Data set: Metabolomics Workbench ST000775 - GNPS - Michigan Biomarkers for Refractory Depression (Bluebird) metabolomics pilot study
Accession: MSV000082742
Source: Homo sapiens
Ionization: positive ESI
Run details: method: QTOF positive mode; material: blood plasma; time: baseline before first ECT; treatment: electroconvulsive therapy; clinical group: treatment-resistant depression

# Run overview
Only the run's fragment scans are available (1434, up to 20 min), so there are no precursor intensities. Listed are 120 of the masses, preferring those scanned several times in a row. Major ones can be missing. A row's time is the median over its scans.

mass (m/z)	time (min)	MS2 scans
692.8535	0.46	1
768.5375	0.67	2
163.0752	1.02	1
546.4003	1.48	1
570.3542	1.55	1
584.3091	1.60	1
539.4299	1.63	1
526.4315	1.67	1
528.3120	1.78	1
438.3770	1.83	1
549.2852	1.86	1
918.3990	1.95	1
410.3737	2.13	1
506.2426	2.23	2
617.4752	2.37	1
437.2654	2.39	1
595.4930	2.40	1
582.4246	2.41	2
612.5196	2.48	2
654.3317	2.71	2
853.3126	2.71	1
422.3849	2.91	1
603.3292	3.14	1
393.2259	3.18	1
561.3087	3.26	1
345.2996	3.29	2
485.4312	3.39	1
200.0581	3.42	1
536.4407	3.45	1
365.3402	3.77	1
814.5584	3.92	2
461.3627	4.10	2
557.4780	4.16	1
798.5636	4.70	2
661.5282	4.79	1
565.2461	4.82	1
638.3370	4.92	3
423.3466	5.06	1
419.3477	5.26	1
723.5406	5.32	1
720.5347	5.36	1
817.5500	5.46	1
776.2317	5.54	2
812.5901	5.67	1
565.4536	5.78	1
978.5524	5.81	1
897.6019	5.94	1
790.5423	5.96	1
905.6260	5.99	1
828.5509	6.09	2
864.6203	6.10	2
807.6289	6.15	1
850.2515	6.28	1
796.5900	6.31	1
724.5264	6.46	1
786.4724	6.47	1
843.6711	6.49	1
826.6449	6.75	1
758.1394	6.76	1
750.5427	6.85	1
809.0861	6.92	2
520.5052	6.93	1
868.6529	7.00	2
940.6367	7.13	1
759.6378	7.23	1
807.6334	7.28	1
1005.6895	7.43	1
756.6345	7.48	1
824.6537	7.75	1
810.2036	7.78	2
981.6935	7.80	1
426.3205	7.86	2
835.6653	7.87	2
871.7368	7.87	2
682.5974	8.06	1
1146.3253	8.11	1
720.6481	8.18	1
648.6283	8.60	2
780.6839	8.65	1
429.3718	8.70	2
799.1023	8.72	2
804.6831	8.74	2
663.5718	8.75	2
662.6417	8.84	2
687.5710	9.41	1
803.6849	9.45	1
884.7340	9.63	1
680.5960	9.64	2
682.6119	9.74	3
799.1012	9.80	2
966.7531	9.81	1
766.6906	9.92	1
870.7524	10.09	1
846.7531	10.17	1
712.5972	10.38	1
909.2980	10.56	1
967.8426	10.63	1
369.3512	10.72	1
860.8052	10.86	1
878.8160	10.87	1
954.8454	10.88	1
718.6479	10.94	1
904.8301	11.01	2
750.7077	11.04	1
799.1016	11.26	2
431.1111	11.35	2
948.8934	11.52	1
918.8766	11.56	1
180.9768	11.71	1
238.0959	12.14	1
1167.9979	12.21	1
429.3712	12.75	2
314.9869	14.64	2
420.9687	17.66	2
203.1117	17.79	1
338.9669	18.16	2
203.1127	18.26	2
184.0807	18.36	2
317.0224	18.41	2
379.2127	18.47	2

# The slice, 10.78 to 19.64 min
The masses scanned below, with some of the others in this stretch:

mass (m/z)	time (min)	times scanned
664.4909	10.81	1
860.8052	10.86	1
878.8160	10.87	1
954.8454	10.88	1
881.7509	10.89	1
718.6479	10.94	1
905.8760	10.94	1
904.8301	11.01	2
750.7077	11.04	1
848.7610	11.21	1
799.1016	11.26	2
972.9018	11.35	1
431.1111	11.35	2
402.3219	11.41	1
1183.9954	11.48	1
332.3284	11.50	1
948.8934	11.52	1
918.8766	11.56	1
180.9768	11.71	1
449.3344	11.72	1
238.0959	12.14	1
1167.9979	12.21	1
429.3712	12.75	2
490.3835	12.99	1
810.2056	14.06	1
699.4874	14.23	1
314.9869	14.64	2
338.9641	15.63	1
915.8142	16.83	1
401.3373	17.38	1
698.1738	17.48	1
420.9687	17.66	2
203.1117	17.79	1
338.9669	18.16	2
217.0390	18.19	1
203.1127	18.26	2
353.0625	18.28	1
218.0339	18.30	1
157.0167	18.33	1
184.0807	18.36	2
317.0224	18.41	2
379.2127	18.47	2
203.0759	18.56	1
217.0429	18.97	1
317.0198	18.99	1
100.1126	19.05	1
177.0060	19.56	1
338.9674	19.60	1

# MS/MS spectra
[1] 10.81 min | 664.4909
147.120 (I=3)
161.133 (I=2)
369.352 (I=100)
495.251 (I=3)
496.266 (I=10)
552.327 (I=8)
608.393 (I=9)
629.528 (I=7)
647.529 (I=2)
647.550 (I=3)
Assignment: Ranked ion formulas (unconfirmed): C35H71NO8P+ 0.27. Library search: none.

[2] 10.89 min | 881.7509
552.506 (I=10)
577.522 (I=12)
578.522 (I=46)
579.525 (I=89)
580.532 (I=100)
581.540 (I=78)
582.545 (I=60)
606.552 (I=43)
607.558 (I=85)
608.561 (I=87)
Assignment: Best ion formula, uncertain: C55H102NaO6+. This ion alone may not settle the call.

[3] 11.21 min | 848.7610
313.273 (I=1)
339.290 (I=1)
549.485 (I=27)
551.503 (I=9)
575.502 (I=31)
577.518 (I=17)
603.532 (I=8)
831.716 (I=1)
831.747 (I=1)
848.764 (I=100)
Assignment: Best ion formula, uncertain: C53H100NO6+.

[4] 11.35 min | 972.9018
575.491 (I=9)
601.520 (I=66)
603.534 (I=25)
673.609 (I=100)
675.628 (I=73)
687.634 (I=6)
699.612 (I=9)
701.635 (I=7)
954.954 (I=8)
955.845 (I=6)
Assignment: Composition C62H118NO6+; not identified further. Likely class: Glycerolipids.
Annotated peaks: m/z 601.520 C39H69O4+; m/z 603.534 C39H71O4+; m/z 675.628 C44H83O4+; m/z 687.634 C45H83O4+

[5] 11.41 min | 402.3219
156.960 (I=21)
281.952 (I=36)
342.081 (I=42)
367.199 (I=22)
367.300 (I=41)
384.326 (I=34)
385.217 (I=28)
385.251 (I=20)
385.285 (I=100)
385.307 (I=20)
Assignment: No formula scored well. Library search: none.

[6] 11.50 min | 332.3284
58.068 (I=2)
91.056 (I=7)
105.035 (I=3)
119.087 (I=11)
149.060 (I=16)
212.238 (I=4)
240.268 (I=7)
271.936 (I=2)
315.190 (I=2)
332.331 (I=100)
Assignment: Best ion formula, uncertain: C23H42N+.

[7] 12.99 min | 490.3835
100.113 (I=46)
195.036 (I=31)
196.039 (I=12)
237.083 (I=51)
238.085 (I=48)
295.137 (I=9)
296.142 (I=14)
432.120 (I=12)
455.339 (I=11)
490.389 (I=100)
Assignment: Small ions: 100.113 C6H14N+. No formula scored well. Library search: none.

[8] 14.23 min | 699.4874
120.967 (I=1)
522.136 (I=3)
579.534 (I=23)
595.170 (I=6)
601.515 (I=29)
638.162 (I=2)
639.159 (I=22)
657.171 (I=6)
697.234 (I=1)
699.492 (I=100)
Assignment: Ion C37H73NaO8P+, likely [M+Na]+ of C37H73O8P; structure open. Likely class: Glycerophospholipids.
Annotated peaks: m/z 579.534 C35H72NaO4+; m/z 601.515 C37H70NaO4+; m/z 699.492 C37H73NaO8P+ precursor

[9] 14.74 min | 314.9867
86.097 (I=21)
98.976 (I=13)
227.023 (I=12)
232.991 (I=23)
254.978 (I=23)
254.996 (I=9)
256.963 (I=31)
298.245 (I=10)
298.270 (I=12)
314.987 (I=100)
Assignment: Small ions: 86.097 C5H12N+. No formula scored well. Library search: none.

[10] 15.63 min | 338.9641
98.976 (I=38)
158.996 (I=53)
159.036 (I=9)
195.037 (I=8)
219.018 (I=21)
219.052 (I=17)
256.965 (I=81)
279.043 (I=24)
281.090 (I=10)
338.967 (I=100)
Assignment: Likely inorganic or metal-containing ion.

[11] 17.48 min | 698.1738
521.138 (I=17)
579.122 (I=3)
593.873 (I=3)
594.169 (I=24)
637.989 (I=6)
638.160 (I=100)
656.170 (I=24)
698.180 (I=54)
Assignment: Ranked ion formulas (unconfirmed): C24H37NNaO21+ 0.13. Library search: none.

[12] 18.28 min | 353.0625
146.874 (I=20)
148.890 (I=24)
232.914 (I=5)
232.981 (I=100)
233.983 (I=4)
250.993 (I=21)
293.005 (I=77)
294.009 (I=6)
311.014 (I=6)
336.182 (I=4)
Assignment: Ranked ion formulas (unconfirmed): C14H13N2O9+ 0.17. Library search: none.

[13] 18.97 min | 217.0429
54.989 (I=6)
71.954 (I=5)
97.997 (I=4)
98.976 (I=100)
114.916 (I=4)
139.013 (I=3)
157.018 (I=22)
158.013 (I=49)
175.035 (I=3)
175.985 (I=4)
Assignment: Likely iron adduct ion: FeC10H13N2+.

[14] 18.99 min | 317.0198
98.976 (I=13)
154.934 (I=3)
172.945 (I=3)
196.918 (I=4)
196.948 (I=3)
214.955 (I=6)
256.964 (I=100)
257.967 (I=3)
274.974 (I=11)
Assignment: Likely inorganic or metal-containing ion.

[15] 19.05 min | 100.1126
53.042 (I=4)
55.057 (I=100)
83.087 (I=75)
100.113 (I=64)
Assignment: Composition C6H14N+; not identified further.

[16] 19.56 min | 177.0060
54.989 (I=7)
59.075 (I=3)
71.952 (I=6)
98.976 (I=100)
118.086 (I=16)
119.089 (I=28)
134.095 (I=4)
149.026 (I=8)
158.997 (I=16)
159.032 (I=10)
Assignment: Likely metal adduct ion.

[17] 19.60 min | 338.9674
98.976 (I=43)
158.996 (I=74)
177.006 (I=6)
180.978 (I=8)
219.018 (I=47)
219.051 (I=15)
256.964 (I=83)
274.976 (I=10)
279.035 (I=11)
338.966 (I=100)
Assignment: Likely inorganic or metal-containing ion.

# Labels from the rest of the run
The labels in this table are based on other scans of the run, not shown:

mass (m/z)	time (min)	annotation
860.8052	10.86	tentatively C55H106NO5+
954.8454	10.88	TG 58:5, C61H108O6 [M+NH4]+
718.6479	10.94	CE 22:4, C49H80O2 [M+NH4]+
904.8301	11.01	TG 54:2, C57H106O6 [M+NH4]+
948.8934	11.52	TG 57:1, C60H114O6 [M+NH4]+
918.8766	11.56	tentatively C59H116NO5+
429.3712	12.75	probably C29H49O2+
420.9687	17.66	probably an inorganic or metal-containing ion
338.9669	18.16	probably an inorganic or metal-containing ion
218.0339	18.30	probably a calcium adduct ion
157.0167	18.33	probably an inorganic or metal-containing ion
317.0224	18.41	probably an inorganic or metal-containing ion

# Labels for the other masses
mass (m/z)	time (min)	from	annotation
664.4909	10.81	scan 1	no label
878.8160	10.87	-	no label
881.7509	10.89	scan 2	tentatively C55H102NaO6+
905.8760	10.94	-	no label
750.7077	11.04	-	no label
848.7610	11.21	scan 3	perhaps an isotope peak of C53H100NO6+
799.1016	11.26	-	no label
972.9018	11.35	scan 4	C62H118NO6+
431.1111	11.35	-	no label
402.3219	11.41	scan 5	no label
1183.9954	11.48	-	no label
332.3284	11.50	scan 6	tentatively C23H42N+
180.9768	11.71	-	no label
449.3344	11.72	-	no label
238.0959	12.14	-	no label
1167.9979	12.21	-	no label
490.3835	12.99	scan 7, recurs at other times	no label (perhaps background, or a peak's tail)
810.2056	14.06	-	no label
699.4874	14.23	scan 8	probably C37H73O8P [M+Na]+
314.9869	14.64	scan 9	no label
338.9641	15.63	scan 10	probably an inorganic or metal-containing ion
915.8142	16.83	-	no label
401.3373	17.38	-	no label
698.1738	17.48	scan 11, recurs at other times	no label (perhaps background, or a peak's tail)
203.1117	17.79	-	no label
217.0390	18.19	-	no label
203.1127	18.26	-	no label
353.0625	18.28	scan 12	no label
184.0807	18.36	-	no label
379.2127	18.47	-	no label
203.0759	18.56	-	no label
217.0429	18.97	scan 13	probably an iron adduct ion
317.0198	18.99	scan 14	probably an inorganic or metal-containing ion
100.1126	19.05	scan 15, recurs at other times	probably C6H14N+ (perhaps background, or a peak's tail)
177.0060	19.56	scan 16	probably a metal adduct ion
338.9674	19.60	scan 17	probably an inorganic or metal-containing ion